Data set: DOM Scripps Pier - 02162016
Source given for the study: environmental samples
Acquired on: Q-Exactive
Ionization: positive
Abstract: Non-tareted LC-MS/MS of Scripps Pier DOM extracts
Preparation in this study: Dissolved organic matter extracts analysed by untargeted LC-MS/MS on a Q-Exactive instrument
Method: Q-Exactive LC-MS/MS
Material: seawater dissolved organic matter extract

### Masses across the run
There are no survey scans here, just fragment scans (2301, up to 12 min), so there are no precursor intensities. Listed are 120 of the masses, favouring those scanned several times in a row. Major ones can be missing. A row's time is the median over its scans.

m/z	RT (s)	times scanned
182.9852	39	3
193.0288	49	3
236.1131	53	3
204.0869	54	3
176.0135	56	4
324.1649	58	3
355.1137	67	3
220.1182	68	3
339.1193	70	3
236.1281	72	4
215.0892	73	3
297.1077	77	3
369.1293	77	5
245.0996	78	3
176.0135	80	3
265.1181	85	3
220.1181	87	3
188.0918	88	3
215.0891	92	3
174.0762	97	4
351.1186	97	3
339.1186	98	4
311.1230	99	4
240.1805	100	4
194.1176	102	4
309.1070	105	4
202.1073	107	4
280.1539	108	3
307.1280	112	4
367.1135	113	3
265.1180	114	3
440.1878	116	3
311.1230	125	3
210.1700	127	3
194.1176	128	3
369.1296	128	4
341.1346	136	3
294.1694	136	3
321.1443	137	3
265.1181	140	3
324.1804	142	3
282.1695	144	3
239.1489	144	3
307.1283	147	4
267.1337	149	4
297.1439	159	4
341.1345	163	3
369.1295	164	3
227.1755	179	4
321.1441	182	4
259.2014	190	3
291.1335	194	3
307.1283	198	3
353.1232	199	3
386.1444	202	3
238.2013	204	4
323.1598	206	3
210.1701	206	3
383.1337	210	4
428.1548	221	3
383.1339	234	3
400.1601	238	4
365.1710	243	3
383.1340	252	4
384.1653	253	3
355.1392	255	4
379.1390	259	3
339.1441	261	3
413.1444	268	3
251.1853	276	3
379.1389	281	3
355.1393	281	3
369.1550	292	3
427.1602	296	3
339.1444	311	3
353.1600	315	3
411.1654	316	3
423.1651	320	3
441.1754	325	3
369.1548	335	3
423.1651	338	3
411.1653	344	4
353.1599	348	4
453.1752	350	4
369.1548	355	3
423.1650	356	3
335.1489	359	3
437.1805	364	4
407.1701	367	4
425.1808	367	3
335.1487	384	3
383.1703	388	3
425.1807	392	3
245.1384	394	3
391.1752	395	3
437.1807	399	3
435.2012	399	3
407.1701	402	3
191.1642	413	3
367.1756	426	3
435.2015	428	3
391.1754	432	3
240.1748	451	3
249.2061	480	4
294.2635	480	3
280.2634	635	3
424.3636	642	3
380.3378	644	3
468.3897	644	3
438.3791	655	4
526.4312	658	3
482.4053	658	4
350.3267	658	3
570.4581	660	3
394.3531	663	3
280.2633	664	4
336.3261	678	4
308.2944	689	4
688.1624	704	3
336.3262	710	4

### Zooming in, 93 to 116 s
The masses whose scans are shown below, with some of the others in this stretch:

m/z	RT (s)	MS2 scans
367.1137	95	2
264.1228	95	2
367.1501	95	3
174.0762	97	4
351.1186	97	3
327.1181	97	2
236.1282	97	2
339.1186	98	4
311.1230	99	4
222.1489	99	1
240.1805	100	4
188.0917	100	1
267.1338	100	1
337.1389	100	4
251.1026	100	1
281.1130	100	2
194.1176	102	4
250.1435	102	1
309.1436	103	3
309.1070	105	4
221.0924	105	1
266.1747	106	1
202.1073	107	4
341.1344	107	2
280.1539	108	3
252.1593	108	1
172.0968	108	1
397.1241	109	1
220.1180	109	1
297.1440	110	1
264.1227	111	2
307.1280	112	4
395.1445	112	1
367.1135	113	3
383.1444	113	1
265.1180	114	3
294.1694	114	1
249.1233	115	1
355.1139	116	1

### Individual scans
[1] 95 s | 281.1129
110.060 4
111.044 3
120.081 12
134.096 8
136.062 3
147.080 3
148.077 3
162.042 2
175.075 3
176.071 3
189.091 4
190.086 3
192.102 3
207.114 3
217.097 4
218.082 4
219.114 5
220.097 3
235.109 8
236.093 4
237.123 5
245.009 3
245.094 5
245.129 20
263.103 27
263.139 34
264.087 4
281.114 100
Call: Best ion formula, uncertain: C13H17N2O5+. A better scan would help confirm this. Estimated probability 0.78.
Assigned peaks:
- 110.060 = C6H8NO+ (C7H9NO4 lost)
- 111.044 = C6H7O2+ (C7H10N2O3 lost)
- 120.081 = C8H10N+ (C5H7NO5 lost)
- 134.096 = C9H12N+ (C4H5NO5 lost)
- 147.080 = C10H11O+ (C3H6N2O4 lost)
- 148.077 = C9H10NO+ (C4H7NO4 lost)
- 175.075 = C11H11O2+ (C2H6N2O3 lost)
- 176.071 = C10H10NO2+ (C3H7NO3 lost)
- 189.091 = C12H13O2+ (CH4N2O3 lost)
- 190.086 = C11H12NO2+ (C2H5NO3 lost)
- 192.102 = C11H14NO2+ (C2H3NO3 lost)
- 207.114 = C11H15N2O2+ (C2H2O3 lost)
- 217.097 = C12H13N2O2+ (CH2O2 + H2O lost)
- 218.082 = C12H12NO3+ (CH5NO2 lost)
- 219.114 = C12H15N2O2+ (CH2O3 lost)
- 220.097 = C12H14NO3+ (CH3NO2 lost)
- 236.093 = C12H14NO4+ (CH3NO lost)
- 237.123 = C12H17N2O3+ (CO2 lost)
- 263.103 = C13H15N2O4+ (H2O lost)
- 264.087 = C13H14NO5+ (NH3 lost)
- 281.114 = precursor

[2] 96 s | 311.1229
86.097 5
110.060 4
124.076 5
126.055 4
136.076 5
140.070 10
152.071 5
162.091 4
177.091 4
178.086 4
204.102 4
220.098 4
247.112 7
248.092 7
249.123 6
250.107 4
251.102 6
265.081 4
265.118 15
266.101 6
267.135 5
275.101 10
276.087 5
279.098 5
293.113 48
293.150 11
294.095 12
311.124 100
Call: Best ion formula, uncertain: C14H19N2O6+. A better scan would help confirm this. Estimated probability 0.75.
Assigned peaks:
- 86.097 = C5H12N+
- 110.060 = C6H8NO+
- 124.076 = C7H10NO+ (C7H9NO5 lost)
- 126.055 = C6H8NO2+ (C8H11NO4 lost)
- 136.076 = C8H10NO+ (C6H9NO5 lost)
- 140.070 = C7H10NO2+ (C7H9NO4 lost)
- 152.071 = C8H10NO2+ (C6H9NO4 lost)
- 162.091 = C10H12NO+ (C4H7NO5 lost)
- 177.091 = C11H13O2+ (C3H6N2O4 lost)
- 178.086 = C10H12NO2+ (C4H7NO4 lost)
- 204.102 = C12H14NO2+ (C2H5NO4 lost)
- 220.098 = C12H14NO3+ (C2H5NO3 lost)
- 248.092 = C13H14NO4+ (CH5NO2 lost)
- 249.123 = C13H17N2O3+ (CH2O3 lost)
- 250.107 = C13H16NO4+ (CH3NO2 lost)
- 251.102 = C12H15N2O4+ (C2H4O2 lost)
- 265.118 = C13H17N2O4+ (CH2O2 lost)
- 267.135 = C13H19N2O4+ (CO2 lost)
- 276.087 = C14H14NO5+ (H2O + NH3 lost)
- 279.098 = C13H15N2O5+ (CH4O lost)
- 293.113 = C14H17N2O5+ (H2O lost)
- 311.124 = precursor

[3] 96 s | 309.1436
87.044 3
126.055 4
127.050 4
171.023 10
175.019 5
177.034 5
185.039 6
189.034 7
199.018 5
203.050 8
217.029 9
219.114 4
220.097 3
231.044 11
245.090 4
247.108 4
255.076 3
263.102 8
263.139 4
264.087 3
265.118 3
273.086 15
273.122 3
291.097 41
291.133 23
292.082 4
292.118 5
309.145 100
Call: Neutral losses: NH3 to 292.118, H2O to 291.133, C2H6O to 263.102. Small ions: 127.050 C5H7N2O2+, 126.055 C6H8NO2+, 87.044 C4H7O2+.

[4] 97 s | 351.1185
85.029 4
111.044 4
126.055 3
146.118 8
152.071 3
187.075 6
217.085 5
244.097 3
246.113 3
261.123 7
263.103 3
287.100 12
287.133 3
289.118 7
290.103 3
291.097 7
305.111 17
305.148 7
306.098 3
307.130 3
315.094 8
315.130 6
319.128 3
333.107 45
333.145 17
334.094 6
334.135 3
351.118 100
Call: Best ion formula, uncertain: C16H19N2O7+. A better scan would help confirm this.

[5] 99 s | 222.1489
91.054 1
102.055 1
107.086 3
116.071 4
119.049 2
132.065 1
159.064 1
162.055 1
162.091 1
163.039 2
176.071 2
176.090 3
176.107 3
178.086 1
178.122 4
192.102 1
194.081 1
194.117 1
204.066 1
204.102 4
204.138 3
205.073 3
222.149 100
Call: Best ion formula, uncertain: C13H20NO2+. Estimated probability 0.88.
Assigned peaks:
- 91.054 = C7H7+ (C6H13NO2 lost)
- 102.055 = C4H8NO2+ (C9H12 lost)
- 107.086 = C8H11+ (C5H9NO2 lost)
- 116.071 = C5H10NO2+ (C8H10 lost)
- 119.049 = C8H7O+ (C5H13NO lost)
- 162.091 = C10H12NO+ (C3H8O lost)
- 176.107 = C11H14NO+ (C2H6O lost)
- 178.086 = C10H12NO2+ (C3H8 lost)
- 178.122 = C11H16NO+ (C2H4O lost)
- 192.102 = C11H14NO2+ (C2H6 lost)
- 204.138 = C13H18NO+ (H2O lost)
- 222.149 = precursor

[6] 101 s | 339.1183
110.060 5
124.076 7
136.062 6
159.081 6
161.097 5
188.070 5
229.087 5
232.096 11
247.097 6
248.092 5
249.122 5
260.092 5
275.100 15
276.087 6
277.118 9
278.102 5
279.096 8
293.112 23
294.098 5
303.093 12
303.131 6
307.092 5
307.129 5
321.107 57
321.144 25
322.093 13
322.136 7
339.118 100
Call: Ion C15H19N2O7+, likely [M+H]+ of C15H18N2O7; structure open.

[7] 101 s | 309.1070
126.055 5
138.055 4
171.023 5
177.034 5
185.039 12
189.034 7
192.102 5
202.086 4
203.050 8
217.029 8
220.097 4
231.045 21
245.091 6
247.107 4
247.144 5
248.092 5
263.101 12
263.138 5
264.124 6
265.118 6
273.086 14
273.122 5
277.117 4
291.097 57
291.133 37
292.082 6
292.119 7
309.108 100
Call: Best ion formula, uncertain: C14H17N2O6+. A better scan would help confirm this.

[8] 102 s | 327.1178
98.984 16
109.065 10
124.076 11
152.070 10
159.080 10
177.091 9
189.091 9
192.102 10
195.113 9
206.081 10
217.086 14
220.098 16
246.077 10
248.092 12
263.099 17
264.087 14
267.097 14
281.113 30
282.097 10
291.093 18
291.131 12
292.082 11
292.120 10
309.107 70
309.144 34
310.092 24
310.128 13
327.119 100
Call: Composition C14H19N2O7+; not identified further. Estimated probability 0.95.
Assigned peaks:
- 109.065 = C7H9O+
- 124.076 = C7H10NO+
- 152.070 = C8H10NO2+ (C6H9NO5 lost)
- 159.080 = C11H11O+ (C3H8N2O6 lost)
- 177.091 = C11H13O2+ (C3H6N2O5 lost)
- 189.091 = C12H13O2+ (C2H6N2O5 lost)
- 192.102 = C11H14NO2+ (C3H5NO5 lost)
- 195.113 = C10H15N2O2+ (C4H4O5 lost)
- 206.081 = C11H12NO3+ (C3H7NO4 lost)
- 217.086 = C13H13O3+ (CH6N2O4 lost)
- 220.098 = C12H14NO3+ (C2H5NO4 lost)
- 246.077 = C13H12NO4+
- 248.092 = C13H14NO4+ (CH5NO3 lost)
- 264.087 = C13H14NO5+ (CH5NO2 lost)
- 267.097 = C12H15N2O5+ (C2H4O2 lost)
- 281.113 = C13H17N2O5+ (CH2O2 lost)
- 282.097 = C13H16NO6+ (CH3NO lost)
- 292.082 = C14H14NO6+ (H2O + NH3 lost)
- 310.092 = C14H16NO7+ (NH3 lost)
- 327.119 = precursor

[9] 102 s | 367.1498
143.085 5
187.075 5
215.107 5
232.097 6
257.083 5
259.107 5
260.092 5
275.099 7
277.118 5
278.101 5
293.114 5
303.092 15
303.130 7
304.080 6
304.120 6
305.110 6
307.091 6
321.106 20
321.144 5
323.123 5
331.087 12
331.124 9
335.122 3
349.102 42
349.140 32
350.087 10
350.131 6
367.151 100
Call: Composition C17H23N2O7+; not identified further. A better scan would help confirm this.

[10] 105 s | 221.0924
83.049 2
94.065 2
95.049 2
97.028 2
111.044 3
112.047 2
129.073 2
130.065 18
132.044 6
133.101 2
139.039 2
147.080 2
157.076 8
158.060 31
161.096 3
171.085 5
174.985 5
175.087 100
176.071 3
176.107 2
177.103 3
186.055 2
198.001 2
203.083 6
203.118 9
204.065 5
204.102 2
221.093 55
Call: [M+H]+ of C11H12N2O3; best candidate, uncertain: Oxindolylalanine, NC(CC1C(=O)Nc2ccccc21)C(=O)O. Estimated probability 0.63.
Ranked candidates for C11H12N2O3 [M+H]+:
- Oxindolylalanine, NC(CC1C(=O)Nc2ccccc21)C(=O)O, p=0.63
- O=C(O)C1CC2c3ccccc3NOC2N1, p=0.04
- 2-(3-amino-2-oxo-3,4-dihydro-1H-quinolin-4-yl)acetic acid, NC1C(=O)Nc2ccccc2C1CC(=O)O, p=0.04
- O=C(O)C1CC2(O)c3ccccc3NC2N1, p=0.03
- something else, p=0.26
Assigned peaks:
- 130.065 = C9H8N+ (C2H5NO3 lost)
- 132.044 = C8H6NO+ (C3H7NO2 lost)
- 157.076 = C10H9N2+ (CH2O2 + H2O lost)
- 158.060 = C10H8NO+ (CH5NO2 lost)
- 175.087 = C10H11N2O+ (CH2O2 lost)
- 204.065 = C11H10NO3+ (NH3 lost)
- 221.093 = precursor

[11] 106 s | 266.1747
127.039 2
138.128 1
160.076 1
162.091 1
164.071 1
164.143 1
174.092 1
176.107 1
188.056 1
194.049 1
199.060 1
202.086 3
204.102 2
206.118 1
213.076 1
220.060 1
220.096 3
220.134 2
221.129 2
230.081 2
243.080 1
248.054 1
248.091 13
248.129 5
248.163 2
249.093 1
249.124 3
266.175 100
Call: Best ion formula, uncertain: C15H24NO3+. A better scan would help confirm this.

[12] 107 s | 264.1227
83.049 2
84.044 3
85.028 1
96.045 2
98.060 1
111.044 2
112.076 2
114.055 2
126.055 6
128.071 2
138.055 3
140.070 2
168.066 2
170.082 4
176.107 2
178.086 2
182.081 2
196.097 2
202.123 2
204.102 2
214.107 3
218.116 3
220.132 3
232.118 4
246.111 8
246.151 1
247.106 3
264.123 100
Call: Composition C14H18NO4+; not identified further. Estimated probability 1.00.
Assigned peaks:
- 83.049 = C5H7O+ (C9H11NO3 lost)
- 84.044 = C4H6NO+ (C10H12O3 lost)
- 85.028 = C4H5O2+ (C10H13NO2 lost)
- 96.045 = C5H6NO+ (C9H12O3 lost)
- 98.060 = C5H8NO+ (C9H10O3 lost)
- 111.044 = C6H7O2+ (C8H11NO2 lost)
- 112.076 = C6H10NO+ (C8H8O3 lost)
- 114.055 = C5H8NO2+ (C9H10O2 lost)
- 126.055 = C6H8NO2+ (C8H10O2 lost)
- 128.071 = C6H10NO2+ (C8H8O2 lost)
- 138.055 = C7H8NO2+ (C7H10O2 lost)
- 140.070 = C7H10NO2+ (C7H8O2 lost)
- 168.066 = C8H10NO3+ (C6H8O lost)
- 170.082 = C8H12NO3+ (C6H6O lost)
- 176.107 = C11H14NO+ (C3H4O3 lost)
- 178.086 = C10H12NO2+ (C4H6O2 lost)
- 182.081 = C9H12NO3+ (C5H6O lost)
- 196.097 = C10H14NO3+ (C4H4O lost)
- 202.123 = C13H16NO+ (CH2O3 lost)
- 204.102 = C12H14NO2+ (C2H4O2 lost)
- 214.107 = C10H16NO4+ (C4H2 lost)
- 264.123 = precursor

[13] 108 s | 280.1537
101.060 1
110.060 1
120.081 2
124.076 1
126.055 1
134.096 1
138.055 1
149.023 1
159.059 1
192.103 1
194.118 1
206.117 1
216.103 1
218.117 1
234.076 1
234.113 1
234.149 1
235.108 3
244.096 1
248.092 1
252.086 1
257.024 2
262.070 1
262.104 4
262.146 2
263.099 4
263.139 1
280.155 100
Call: Best ion formula, uncertain: C15H22NO4+.

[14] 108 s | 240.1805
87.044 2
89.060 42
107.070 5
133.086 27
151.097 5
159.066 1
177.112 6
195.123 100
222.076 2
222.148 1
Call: Likely 3,6,9,12-Tetraoxatetradecan-1-ol, CCOCCOCCOCCOCCO (C10H22O5, [M+NH4]+). Estimated probability 0.73.
Ranked candidates for C10H22O5 [M+NH4]+:
- 3,6,9,12-Tetraoxatetradecan-1-ol, CCOCCOCCOCCOCCO, p=0.73
- something else, p=0.27
Assigned peaks:
- 89.060 = C4H9O2+
- 107.070 = C4H11O3+ (piece *OCCOCCO)
- 151.097 = C6H15O4+ (piece *OCCOCCOCCO)
- 177.112 = C8H17O4+
- 195.123 = C8H19O5+ (C2H7N lost)

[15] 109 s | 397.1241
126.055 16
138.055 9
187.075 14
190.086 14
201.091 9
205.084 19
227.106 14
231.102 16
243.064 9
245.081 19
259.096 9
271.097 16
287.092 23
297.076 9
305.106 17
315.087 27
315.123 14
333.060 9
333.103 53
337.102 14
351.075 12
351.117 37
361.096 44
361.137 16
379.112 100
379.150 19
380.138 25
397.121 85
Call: Small ions: 138.055 C7H8NO2+, 126.055 C6H8NO2+.

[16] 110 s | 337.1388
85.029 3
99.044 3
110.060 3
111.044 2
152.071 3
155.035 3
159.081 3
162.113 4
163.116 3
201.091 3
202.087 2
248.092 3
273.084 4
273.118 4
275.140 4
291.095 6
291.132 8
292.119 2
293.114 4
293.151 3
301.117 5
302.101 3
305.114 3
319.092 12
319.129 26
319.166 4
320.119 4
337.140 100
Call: Best ion formula, uncertain: C16H21N2O6+. Estimated probability 0.85.
Assigned peaks:
- 85.029 = C4H5O2+
- 99.044 = C5H7O2+
- 110.060 = C6H8NO+
- 111.044 = C6H7O2+
- 152.071 = C8H10NO2+ (C8H11NO4 lost)
- 155.035 = C7H7O4+ (C9H14N2O2 lost)
- 159.081 = C11H11O+ (C5H10N2O5 lost)
- 162.113 = C7H16NO3+ (C9H5NO3 lost)
- 201.091 = C13H13O2+ (C3H8N2O4 lost)
- 202.087 = C12H12NO2+ (C4H9NO4 lost)
- 248.092 = C13H14NO4+ (C3H7NO2 lost)
- 275.140 = C15H19N2O3+ (CH2O3 lost)
- 292.119 = C15H18NO5+ (CH3NO lost)
- 293.114 = C14H17N2O5+ (C2H4O lost)
- 305.114 = C15H17N2O5+ (CH4O lost)
- 319.129 = C16H19N2O5+ (H2O lost)
- 337.140 = precursor

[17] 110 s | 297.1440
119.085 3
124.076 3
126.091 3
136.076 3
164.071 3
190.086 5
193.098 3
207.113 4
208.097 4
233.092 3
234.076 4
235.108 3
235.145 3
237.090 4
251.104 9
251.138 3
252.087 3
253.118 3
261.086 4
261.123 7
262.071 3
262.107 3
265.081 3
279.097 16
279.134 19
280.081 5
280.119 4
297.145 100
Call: Best ion formula, uncertain: C14H21N2O5+. Another ion of the same compound would help confirm this. Estimated probability 0.86.
Assigned peaks:
- 119.085 = C9H11+ (C5H10N2O5 lost)
- 124.076 = C7H10NO+ (C7H11NO4 lost)
- 126.091 = C7H12NO+ (C7H9NO4 lost)
- 136.076 = C8H10NO+ (C6H11NO4 lost)
- 164.071 = C9H10NO2+ (C5H11NO3 lost)
- 190.086 = C11H12NO2+ (C3H9NO3 lost)
- 193.098 = C10H13N2O2+ (C4H8O3 lost)
- 207.113 = C11H15N2O2+ (C3H6O3 lost)
- 208.097 = C11H14NO3+ (C3H7NO2 lost)
- 233.092 = C12H13N2O3+
- 234.076 = C12H12NO4+
- 235.108 = C12H15N2O3+ (C2H6O2 lost)
- 235.145 = C13H19N2O2+ (CH2O3 lost)
- 252.087 = C12H14NO5+ (C2H7N lost)
- 253.118 = C12H17N2O4+ (C2H4O lost)
- 261.123 = C14H17N2O3+ (2 H2O lost)
- 262.107 = C14H16NO4+ (H2O + NH3 lost)
- 279.134 = C14H19N2O4+ (H2O lost)
- 297.145 = precursor

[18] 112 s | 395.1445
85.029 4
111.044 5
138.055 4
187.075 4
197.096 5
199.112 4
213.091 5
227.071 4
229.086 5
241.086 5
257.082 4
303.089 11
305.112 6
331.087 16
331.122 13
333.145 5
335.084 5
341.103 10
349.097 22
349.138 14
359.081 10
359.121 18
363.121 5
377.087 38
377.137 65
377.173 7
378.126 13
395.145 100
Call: Neutral losses: CH2O2 to 349.138. Small ions: 138.055 C7H8NO2+, 111.044 C6H7O2+, 85.029 C4H5O2+.

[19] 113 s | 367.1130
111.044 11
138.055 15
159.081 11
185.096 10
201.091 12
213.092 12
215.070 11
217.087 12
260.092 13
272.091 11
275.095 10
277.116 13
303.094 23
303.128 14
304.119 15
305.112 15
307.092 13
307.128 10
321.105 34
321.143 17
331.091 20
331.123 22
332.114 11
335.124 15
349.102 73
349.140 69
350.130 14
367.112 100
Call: Best ion formula, uncertain: C16H19N2O8+. A better scan would help confirm this.

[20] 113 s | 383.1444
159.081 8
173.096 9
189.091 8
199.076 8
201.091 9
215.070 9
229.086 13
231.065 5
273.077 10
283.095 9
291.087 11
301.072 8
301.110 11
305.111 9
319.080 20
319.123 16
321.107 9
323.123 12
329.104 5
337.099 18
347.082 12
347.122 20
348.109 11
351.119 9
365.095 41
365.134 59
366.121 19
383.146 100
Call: Best ion formula, uncertain: C17H23N2O8+. Estimated probability 0.66.
Assigned peaks:
- 159.081 = C11H11O+
- 173.096 = C12H13O+
- 189.091 = C12H13O2+ (C5H10N2O6 lost)
- 199.076 = C13H11O2+ (C4H12N2O6 lost)
- 201.091 = C13H13O2+ (C4H10N2O6 lost)
- 215.070 = C13H11O3+ (C4H12N2O5 lost)
- 229.086 = C14H13O3+ (C3H10N2O5 lost)
- 231.065 = C13H11O4+ (C4H12N2O4 lost)
- 273.077 = C15H13O5+
- 291.087 = C15H15O6+ (C2H8N2O2 lost)
- 301.072 = C16H13O6+
- 305.111 = C12H19NO8+•
- 323.123 = C15H19N2O6+ (C2H4O2 lost)
- 348.109 = C17H18NO7+ (H2O + NH3 lost)
- 351.119 = C16H19N2O7+ (CH4O lost)
- 365.134 = C17H21N2O7+ (H2O lost)
- 383.146 = precursor

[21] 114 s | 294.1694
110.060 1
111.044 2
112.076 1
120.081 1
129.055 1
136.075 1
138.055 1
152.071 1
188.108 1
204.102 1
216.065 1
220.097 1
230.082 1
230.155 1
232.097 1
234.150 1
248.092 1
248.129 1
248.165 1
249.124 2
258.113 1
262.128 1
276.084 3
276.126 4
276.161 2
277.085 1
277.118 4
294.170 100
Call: Best ion formula, uncertain: C16H24NO4+.

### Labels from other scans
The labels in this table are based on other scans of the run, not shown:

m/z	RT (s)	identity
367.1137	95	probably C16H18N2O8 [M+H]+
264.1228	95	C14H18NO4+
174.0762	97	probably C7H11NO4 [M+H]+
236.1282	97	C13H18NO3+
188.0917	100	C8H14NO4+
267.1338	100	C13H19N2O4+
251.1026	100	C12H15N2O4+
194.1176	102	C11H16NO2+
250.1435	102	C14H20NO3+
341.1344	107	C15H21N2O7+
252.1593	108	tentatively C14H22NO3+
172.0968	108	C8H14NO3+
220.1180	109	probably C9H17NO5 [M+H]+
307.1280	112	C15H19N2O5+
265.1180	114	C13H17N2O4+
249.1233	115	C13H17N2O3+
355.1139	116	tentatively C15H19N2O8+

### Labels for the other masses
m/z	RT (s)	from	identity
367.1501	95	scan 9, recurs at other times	probably C17H23N2O7+ (perhaps background, or a peak's tail)
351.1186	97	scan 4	tentatively C16H19N2O7+
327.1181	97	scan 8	C14H19N2O7+
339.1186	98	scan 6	probably C15H18N2O7 [M+H]+
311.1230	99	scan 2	tentatively C14H19N2O6+
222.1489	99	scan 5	tentatively C13H20NO2+
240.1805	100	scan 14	likely 3,6,9,12-Tetraoxatetradecan-1-ol, C10H22O5 [M+NH4]+, usually a lab contaminant
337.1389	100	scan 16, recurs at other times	tentatively C16H21N2O6+ (perhaps background, or a peak's tail)
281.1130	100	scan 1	tentatively C13H17N2O5+
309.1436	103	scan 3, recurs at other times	unassigned (perhaps background, or a peak's tail)
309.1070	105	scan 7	tentatively C14H17N2O6+
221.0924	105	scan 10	tentatively Oxindolylalanine, C11H12N2O3 [M+H]+
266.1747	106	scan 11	tentatively C15H24NO3+
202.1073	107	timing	probably [M+H-H2O]+ of the molecule that gives 220.1180 (C9H17NO5)
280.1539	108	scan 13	tentatively C15H22NO4+
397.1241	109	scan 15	unassigned
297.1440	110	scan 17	tentatively C14H21N2O5+
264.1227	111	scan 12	C14H18NO4+
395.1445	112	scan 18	unassigned
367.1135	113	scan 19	tentatively C16H19N2O8+
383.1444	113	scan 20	tentatively C17H23N2O8+
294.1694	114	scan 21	tentatively C16H24NO4+

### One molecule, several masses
- At 109 s, 2 masses probably come from one molecule, C9H17NO5: 220.1180 [M+H]+ and 202.1073 [M+H-H2O]+.